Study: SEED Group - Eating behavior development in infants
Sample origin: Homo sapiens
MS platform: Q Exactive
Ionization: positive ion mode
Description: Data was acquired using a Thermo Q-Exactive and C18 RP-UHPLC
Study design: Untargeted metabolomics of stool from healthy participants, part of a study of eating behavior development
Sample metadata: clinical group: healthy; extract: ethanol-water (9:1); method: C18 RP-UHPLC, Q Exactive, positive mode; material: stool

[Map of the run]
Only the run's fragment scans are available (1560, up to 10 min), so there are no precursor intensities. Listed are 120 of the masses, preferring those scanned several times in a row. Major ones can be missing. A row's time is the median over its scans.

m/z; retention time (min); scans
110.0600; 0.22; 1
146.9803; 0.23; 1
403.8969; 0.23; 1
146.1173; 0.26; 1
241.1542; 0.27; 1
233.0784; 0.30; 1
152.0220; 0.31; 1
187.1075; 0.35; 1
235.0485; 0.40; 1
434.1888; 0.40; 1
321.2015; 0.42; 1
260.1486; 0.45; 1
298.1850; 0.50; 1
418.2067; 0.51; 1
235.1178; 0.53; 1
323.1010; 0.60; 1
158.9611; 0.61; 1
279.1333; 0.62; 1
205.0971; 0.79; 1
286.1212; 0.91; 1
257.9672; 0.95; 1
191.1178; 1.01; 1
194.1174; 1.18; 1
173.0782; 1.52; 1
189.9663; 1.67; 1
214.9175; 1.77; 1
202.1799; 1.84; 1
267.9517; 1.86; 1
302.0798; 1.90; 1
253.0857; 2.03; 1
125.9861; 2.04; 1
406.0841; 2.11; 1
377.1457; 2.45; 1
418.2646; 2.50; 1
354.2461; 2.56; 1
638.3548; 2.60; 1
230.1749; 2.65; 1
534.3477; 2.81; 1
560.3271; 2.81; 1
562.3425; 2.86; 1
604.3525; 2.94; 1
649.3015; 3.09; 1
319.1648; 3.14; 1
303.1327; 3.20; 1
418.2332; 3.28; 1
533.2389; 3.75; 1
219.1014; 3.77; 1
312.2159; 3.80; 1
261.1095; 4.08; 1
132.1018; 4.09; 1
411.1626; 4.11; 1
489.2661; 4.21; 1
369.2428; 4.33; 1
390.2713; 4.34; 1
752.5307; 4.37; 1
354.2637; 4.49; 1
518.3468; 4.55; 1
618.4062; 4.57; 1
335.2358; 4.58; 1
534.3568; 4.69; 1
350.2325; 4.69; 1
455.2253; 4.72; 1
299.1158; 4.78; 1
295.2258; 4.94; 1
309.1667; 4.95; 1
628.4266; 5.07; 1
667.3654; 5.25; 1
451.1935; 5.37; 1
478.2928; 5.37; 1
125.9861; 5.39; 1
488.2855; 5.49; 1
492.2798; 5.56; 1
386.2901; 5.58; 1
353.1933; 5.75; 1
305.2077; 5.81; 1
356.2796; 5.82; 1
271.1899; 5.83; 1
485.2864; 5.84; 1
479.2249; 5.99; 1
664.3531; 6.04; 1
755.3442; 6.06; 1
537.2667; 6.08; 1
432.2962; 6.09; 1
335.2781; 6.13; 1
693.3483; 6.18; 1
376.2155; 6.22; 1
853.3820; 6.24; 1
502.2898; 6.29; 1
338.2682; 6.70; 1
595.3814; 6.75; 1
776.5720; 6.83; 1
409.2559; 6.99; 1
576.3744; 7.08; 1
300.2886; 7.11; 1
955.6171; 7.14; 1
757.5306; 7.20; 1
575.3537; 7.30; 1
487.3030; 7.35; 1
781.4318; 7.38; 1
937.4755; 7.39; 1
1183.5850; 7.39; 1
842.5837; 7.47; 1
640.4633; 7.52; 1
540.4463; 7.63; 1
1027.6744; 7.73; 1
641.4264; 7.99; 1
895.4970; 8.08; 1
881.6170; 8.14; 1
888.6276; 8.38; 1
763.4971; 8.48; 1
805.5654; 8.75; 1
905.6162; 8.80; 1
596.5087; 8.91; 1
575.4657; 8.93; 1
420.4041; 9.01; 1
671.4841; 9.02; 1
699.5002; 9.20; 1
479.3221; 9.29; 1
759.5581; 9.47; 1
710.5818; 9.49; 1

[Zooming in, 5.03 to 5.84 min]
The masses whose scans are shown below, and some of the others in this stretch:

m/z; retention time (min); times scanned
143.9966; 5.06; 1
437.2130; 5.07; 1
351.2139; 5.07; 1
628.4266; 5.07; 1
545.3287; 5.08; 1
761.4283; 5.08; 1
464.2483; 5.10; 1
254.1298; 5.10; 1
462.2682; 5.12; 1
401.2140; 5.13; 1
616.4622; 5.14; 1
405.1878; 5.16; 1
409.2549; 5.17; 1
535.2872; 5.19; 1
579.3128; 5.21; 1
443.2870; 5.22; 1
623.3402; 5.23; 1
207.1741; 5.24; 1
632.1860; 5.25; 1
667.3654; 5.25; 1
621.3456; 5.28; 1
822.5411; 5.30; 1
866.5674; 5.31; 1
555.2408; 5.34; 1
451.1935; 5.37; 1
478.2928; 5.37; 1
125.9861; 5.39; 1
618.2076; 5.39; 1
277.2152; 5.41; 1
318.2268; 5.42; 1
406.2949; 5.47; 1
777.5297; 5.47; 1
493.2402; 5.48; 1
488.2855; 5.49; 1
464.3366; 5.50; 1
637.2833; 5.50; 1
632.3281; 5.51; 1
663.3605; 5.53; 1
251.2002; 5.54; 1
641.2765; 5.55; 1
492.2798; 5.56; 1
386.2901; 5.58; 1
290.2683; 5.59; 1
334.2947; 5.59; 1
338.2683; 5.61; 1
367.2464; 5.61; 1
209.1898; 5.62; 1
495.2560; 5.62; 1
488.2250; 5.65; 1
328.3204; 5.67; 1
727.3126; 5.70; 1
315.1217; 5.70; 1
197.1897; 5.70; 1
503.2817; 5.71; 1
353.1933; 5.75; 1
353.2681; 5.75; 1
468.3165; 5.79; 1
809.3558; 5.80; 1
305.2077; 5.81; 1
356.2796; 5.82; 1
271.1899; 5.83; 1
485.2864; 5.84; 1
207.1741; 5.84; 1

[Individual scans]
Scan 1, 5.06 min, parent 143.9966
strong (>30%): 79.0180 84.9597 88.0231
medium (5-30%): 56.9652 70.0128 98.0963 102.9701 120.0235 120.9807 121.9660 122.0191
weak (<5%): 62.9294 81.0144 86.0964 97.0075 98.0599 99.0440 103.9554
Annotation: Fragments with one fitting formula: 79.0180 C5H3O+.

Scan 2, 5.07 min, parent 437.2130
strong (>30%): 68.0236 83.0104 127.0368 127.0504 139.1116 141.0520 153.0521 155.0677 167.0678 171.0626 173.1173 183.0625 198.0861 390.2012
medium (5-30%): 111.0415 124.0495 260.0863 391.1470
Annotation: Fragments with one fitting formula: 173.1173 C9H17O3+, 139.1116 C9H15O+, 127.0504 C5H7N2O2+, 68.0236 C2H2N3+.

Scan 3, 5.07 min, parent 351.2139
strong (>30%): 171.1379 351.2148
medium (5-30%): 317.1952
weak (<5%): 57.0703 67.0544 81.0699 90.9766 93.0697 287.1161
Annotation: Ion formula probably C18H32NaO5+. A better scan would help confirm this. Confidence 0.67.
Peak assignments: 57.0703: C4H9+; 171.1379: C10H19O2+; 351.2148: C18H32NaO5+ (precursor)

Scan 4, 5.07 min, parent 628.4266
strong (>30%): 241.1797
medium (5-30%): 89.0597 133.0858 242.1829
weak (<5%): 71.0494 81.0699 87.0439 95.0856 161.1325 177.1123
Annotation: C30H62NO12+; most likely C30H58O12 as [M+NH4]+. No structure assigned. Confidence 0.85.
Peak assignments: 71.0494: C4H7O+; 89.0597: C4H9O2+; 241.1797: C14H25O3+

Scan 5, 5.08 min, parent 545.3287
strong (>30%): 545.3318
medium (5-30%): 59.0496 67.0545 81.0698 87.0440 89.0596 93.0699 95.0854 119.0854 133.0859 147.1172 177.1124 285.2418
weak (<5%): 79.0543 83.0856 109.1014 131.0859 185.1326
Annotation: C26H50NaO10+; most likely C26H50O10 as [M+Na]+. No structure assigned. Another ion of the same compound would help confirm this. Confidence 0.78.
Peak assignments: 59.0496: C3H7O+; 67.0545: C5H7+; 79.0543: C6H7+; 81.0698: C6H9+; 83.0856: C6H11+; 87.0440: C4H7O2+; 89.0596: C4H9O2+; 93.0699: C7H9+; 95.0854: C7H11+; 109.1014: C8H13+; 119.0854: C9H11+; 131.0859: C10H11+; 147.1172: C11H15+; 177.1124: C8H17O4+; 185.1326: C14H17+; 285.2418: C17H33O3+; 545.3318: C26H50NaO10+ (precursor)

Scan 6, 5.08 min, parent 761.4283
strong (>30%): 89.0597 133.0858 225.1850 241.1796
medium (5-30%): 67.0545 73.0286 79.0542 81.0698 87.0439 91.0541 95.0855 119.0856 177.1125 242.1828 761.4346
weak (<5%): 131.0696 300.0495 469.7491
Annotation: Fragments with one fitting formula: 119.0856 C9H11+, 95.0855 C7H11+, 91.0541 C7H7+, 89.0597 C4H9O2+, 87.0439 C4H7O2+, 81.0698 C6H9+, 79.0542 C6H7+, 73.0286 C3H5O2+, 67.0545 C5H7+.

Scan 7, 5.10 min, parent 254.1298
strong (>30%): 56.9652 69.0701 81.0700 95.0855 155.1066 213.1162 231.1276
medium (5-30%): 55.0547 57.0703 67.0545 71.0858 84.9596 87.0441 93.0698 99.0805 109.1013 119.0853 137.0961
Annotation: Fragments with one fitting formula: 137.0961 C9H13O+, 119.0853 C9H11+, 109.1013 C8H13+, 99.0805 C6H11O+, 95.0855 C7H11+, 93.0698 C7H9+, 81.0700 C6H9+, 71.0858 C5H11+, 69.0701 C5H9+, 67.0545 C5H7+, 57.0703 C4H9+, 55.0547 C4H7+.

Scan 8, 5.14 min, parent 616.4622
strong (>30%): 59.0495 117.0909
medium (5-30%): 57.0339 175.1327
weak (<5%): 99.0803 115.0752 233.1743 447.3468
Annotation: Likely PPG (10), CC(O)COC(C)COC(C)COC(C)COC(C)COC(C)COC(C)COC(C)COC(C)COC(C)CO (C30H62O11, [M+NH4]+). Confidence 0.81. Class: Organooxygen compounds.
Possible structures for C30H62O11 [M+NH4]+ (probability): PPG (10), CC(O)COC(C)COC(C)COC(C)COC(C)COC(C)COC(C)COC(C)COC(C)COC(C)CO: 81%; CC(O)COC(C)COC(C)COC(C)COC(C)COCC(C)OCC(C)OCC(C)OCC(C)OCC(C)O: 6%; not listed: 13%
Peak assignments: 57.0339: C3H5O+; 59.0495: C3H7O+; 115.0752: C6H11O2+; 117.0909: C6H13O2+; 175.1327: C9H19O3+; 233.1743: C12H25O4+

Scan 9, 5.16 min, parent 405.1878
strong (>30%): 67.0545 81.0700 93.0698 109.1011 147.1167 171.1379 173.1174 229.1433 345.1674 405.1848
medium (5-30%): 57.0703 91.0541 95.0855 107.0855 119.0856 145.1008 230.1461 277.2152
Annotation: Mass differences fit C2H4O2 to 345.1674. Fragments with one fitting formula: 173.1174 C9H17O3+, 171.1379 C10H19O2+, 147.1167 C11H15+, 145.1008 C11H13+, 119.0856 C9H11+, 109.1011 C8H13+, 107.0855 C8H11+, 95.0855 C7H11+, 93.0698 C7H9+, 91.0541 C7H7+, 81.0700 C6H9+, 67.0545 C5H7+, 57.0703 C4H9+. Candidate ion formulas, none certain: C20H30NaO7+, score 0.25.

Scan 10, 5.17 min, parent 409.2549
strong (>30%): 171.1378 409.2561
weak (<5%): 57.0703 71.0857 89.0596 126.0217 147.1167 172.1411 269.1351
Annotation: Ion formula probably C21H38NaO6+. This spectrum alone may not be enough to confirm it. Confidence 0.70.
Peak assignments: 57.0703: C4H9+; 171.1378: C10H19O2+; 269.1351: C12H22NaO5+; 409.2561: C21H38NaO6+ (precursor)

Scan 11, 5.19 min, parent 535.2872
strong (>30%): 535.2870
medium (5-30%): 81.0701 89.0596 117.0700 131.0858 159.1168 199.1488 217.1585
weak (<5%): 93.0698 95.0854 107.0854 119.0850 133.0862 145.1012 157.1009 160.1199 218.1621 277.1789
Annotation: Fragments with one fitting formula: 159.1168 C12H15+, 157.1009 C12H13+, 145.1012 C11H13+, 131.0858 C10H11+, 119.0850 C9H11+, 117.0700 C9H9+, 107.0854 C8H11+, 95.0854 C7H11+, 93.0698 C7H9+, 89.0596 C4H9O2+, 81.0701 C6H9+.

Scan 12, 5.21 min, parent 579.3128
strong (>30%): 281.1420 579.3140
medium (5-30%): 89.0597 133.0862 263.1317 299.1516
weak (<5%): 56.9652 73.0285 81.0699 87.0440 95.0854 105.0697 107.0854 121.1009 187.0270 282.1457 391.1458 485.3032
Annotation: Fragments with one fitting formula: 89.0597 C4H9O2+, 87.0440 C4H7O2+.

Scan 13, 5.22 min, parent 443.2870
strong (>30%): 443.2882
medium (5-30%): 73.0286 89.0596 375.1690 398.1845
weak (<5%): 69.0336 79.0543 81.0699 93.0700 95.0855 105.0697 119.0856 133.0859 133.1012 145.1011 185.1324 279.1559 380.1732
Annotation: Ion formula probably C24H40N2NaO4+. Another ion of the same compound would help confirm this.

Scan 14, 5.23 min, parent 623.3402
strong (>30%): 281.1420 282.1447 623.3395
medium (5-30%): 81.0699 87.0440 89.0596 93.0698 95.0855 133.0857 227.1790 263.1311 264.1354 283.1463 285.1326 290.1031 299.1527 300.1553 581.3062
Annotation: Fragments with one fitting formula: 95.0855 C7H11+, 93.0698 C7H9+, 89.0596 C4H9O2+, 87.0440 C4H7O2+, 81.0699 C6H9+.

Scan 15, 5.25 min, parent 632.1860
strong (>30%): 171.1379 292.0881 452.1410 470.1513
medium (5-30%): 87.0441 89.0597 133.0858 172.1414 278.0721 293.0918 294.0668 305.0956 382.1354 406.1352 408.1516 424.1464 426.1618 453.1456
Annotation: Fragments with one fitting formula: 171.1379 C10H19O2+, 89.0597 C4H9O2+, 87.0441 C4H7O2+.

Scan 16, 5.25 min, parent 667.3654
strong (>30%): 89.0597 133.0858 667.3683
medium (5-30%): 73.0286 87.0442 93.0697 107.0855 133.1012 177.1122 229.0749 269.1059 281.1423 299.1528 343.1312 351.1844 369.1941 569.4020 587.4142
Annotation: Fragments with one fitting formula: 107.0855 C8H11+, 93.0697 C7H9+, 89.0597 C4H9O2+, 87.0442 C4H7O2+, 73.0286 C3H5O2+.

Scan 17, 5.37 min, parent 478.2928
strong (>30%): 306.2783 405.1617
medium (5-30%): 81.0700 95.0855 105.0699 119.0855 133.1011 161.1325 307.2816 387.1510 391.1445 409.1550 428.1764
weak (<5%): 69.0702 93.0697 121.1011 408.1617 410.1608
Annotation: [M+H]+ of C23H44NO7P; a weak lead is GP-NAE 18:2, CCCCCC=CCC=CCCCCCCCC(=O)NCCOP(=O)(O)OCC(O)CO or something close to it. Confidence 0.54.
Peak assignments: 81.0700: C6H9+; 95.0855: C7H11+; 105.0699: C8H9+; 119.0855: C9H11+; 121.1011: C9H13+; 161.1325: C12H17+; 306.2783: C20H36NO+

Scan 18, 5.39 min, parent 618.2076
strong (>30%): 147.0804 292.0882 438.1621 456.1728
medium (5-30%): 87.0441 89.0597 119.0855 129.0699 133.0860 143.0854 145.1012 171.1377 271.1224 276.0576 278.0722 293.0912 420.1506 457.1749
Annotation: Fragments with one fitting formula: 145.1012 C11H13+, 143.0854 C11H11+, 129.0699 C10H9+, 119.0855 C9H11+, 89.0597 C4H9O2+, 87.0441 C4H7O2+.

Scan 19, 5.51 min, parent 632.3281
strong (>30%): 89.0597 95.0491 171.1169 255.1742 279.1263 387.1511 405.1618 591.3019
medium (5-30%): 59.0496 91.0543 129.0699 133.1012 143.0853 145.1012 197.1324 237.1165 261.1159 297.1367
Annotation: The ion is C30H50NO13+. A better scan would help confirm this. Confidence 0.90.
Peak assignments: 59.0496: C3H7O+; 89.0597: C4H9O2+; 91.0543: C7H7+; 95.0491: C6H7O+; 129.0699: C10H9+; 143.0853: C11H11+; 145.1012: C11H13+; 171.1169: C13H15+; 197.1324: C15H17+; 255.1742: C18H23O+; 261.1159: C18H15NO+•; 279.1263: C18H17NO2+•; 297.1367: C18H19NO3+•; 387.1511: C14H27O12+; 405.1618: C14H29O13+; 591.3019: C28H47O13+ (loss of C2H3N)

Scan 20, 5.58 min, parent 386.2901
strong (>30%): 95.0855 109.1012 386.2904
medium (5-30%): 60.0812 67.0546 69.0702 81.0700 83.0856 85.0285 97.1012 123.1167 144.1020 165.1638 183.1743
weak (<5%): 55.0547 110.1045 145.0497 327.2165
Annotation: C21H40NO5+; most likely C21H39NO5 as [M+H]+. No structure assigned. Confidence 0.84.
Peak assignments: 55.0547: C4H7+; 60.0812: C3H10N+; 67.0546: C5H7+; 69.0702: C5H9+; 81.0700: C6H9+; 83.0856: C6H11+; 85.0285: C4H5O2+; 95.0855: C7H11+; 97.1012: C7H13+; 109.1012: C8H13+; 123.1167: C9H15+; 144.1020: C7H14NO2+; 145.0497: C6H9O4+; 165.1638: C12H21+; 183.1743: C12H23O+; 327.2165: C18H31O5+ (loss of C3H9N); 386.2904: C21H40NO5+ (precursor)

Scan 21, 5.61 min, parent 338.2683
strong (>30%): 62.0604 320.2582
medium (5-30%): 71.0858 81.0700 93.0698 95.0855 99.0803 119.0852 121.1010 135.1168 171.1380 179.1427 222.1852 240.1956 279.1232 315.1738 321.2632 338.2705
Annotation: Likely the lipid NAE 18:3;O (C20H35NO3, [M+H]+). Confidence 0.80.
Peak assignments: 62.0604: C2H8NO+; 71.0858: C5H11+; 81.0700: C6H9+; 93.0698: C7H9+; 95.0855: C7H11+; 99.0803: C6H11O+; 119.0852: C9H11+; 121.1010: C9H13+; 135.1168: C10H15+; 171.1380: C10H19O2+; 179.1427: C12H19O+; 222.1852: C14H24NO+; 240.1956: C14H26NO2+ (loss of C6H10O); 320.2582: C20H34NO2+ (loss of H2O); 338.2705: C20H36NO3+ (precursor)

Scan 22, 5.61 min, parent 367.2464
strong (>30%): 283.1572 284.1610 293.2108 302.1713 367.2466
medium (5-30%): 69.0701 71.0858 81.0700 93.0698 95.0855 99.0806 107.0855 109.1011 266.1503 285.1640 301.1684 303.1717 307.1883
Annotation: Ion formula probably C21H35O5+. Confidence 0.65.
Peak assignments: 69.0701: C5H9+; 71.0858: C5H11+; 81.0700: C6H9+; 93.0698: C7H9+; 95.0855: C7H11+; 99.0806: C6H11O+; 107.0855: C8H11+; 109.1011: C8H13+; 266.1503: C15H22O4+•; 284.1610: C15H24O5+•; 293.2108: C18H29O3+ (loss of C3H6O2); 367.2466: C21H35O5+ (precursor)

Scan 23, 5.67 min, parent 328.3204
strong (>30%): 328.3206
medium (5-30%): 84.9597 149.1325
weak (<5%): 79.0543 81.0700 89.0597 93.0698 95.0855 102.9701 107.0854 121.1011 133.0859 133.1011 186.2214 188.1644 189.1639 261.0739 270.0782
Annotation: Ion formula probably C20H42NO2+. Confidence 0.70.
Peak assignments: 79.0543: C6H7+; 81.0700: C6H9+; 93.0698: C7H9+; 95.0855: C7H11+; 107.0854: C8H11+; 121.1011: C9H13+; 149.1325: C11H17+; 186.2214: C12H28N+; 188.1644: C10H22NO2+; 328.3206: C20H42NO2+ (precursor)

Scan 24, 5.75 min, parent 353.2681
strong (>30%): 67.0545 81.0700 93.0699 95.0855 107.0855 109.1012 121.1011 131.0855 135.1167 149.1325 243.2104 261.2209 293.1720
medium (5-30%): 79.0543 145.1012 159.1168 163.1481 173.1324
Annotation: A weak lead: MG 18:3, C21H36O4, [M+H]+. Confidence 0.57.
Peak assignments: 67.0545: C5H7+; 79.0543: C6H7+; 81.0700: C6H9+; 93.0699: C7H9+; 95.0855: C7H11+; 107.0855: C8H11+; 109.1012: C8H13+; 121.1011: C9H13+; 131.0855: C10H11+; 135.1167: C10H15+; 145.1012: C11H13+; 149.1325: C11H17+; 159.1168: C12H15+; 163.1481: C12H19+; 173.1324: C13H17+; 243.2104: C18H27+; 261.2209: C18H29O+ (loss of C3H8O3)

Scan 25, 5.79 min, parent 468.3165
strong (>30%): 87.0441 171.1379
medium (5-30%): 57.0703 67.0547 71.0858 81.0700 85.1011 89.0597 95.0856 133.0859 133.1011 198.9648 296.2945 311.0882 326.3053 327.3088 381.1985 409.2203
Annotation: C22H46NO9+; most likely C22H42O9 as [M+NH4]+. No structure assigned. Confidence 0.75.
Possible structures for C22H42O9 [M+NH4]+ (probability): CCCCCCCC(=O)OCCOCCOCCOCCOCCOCCOC(C)=O: 6%; CCCCC(CC)C(=O)OCCOCCOCCOCCOCCOCCOC(C)=O: 6%; CCCCCCCC(=O)OCCOCCOCCOCCOCCOCCC(=O)OC: 4%; not listed: 84%
Peak assignments: 57.0703: C4H9+; 67.0547: C5H7+; 71.0858: C5H11+; 81.0700: C6H9+; 85.1011: C6H13+; 87.0441: C4H7O2+; 89.0597: C4H9O2+; 95.0856: C7H11+; 171.1379: C10H19O2+; 296.2945: C19H38NO+; 326.3053: C20H40NO2+

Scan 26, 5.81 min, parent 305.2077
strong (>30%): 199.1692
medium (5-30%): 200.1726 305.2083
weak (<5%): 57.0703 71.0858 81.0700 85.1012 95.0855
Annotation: Candidate ion formulas, none certain: C14H29N2O5+, score 0.15.

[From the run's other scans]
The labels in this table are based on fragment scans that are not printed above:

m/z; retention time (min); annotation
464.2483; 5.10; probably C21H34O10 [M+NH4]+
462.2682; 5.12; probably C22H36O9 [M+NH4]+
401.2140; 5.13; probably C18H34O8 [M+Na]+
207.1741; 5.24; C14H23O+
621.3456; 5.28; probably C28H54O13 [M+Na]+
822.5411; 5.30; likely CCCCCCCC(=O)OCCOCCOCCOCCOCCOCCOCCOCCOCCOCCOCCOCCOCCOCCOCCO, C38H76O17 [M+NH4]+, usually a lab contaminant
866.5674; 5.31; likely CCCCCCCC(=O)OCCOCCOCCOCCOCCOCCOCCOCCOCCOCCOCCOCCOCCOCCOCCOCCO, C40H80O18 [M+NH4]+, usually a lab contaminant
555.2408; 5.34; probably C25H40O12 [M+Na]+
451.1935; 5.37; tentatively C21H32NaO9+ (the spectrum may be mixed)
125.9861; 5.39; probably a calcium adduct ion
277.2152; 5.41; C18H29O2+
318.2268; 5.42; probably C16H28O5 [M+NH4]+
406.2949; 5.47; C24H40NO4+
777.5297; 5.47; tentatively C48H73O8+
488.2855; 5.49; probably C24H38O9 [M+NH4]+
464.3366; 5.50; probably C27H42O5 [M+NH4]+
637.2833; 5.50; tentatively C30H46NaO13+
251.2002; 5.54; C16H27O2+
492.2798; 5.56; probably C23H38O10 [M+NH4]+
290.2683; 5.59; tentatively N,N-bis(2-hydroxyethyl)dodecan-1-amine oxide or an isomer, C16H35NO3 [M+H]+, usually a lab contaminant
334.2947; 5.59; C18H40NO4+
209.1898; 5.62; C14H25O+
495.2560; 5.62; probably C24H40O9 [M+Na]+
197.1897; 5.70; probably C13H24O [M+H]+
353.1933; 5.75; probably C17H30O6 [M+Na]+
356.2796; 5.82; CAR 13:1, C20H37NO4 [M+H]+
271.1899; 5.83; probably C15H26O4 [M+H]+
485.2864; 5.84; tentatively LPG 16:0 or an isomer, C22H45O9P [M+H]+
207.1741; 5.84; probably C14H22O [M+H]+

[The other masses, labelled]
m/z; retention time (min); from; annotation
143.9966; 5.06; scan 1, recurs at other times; not assigned (perhaps background, or a peak's tail)
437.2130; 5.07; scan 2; not assigned
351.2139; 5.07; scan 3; tentatively C18H32NaO5+
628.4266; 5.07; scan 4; probably C30H58O12 [M+NH4]+
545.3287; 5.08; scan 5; probably C26H50O10 [M+Na]+
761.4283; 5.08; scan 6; not assigned
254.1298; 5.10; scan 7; not assigned
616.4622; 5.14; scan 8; likely PPG (10), C30H62O11 [M+NH4]+, usually a lab contaminant
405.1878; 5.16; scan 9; not assigned
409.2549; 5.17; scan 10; tentatively C21H38NaO6+
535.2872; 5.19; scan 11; not assigned
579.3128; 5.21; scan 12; not assigned
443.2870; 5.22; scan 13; tentatively C24H40N2NaO4+
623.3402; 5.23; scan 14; not assigned
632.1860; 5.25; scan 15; not assigned
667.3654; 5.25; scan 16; not assigned
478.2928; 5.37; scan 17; tentatively GP-NAE 18:2 or an isomer, C23H44NO7P [M+H]+
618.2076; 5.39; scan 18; not assigned
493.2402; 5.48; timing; probably [M+Na]+ of the molecule that gives 488.2855 (C24H38O9)
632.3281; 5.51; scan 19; probably C30H50NO13+
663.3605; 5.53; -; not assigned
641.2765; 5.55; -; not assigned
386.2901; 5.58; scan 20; probably C21H39NO5 [M+H]+
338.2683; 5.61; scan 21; likely NAE 18:3;O, C20H35NO3 [M+H]+
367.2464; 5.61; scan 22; tentatively C21H35O5+
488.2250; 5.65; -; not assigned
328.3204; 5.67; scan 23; tentatively C20H42NO2+
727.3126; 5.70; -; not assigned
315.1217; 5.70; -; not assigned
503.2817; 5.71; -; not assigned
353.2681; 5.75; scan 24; tentatively MG 18:3, C21H36O4 [M+H]+
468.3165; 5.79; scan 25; probably C22H42O9 [M+NH4]+
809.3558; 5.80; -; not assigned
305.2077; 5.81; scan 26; not assigned

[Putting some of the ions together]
- At 5.49 min, 2 masses probably come from one molecule, C24H38O9: 488.2855 [M+NH4]+ and 493.2402 [M+Na]+.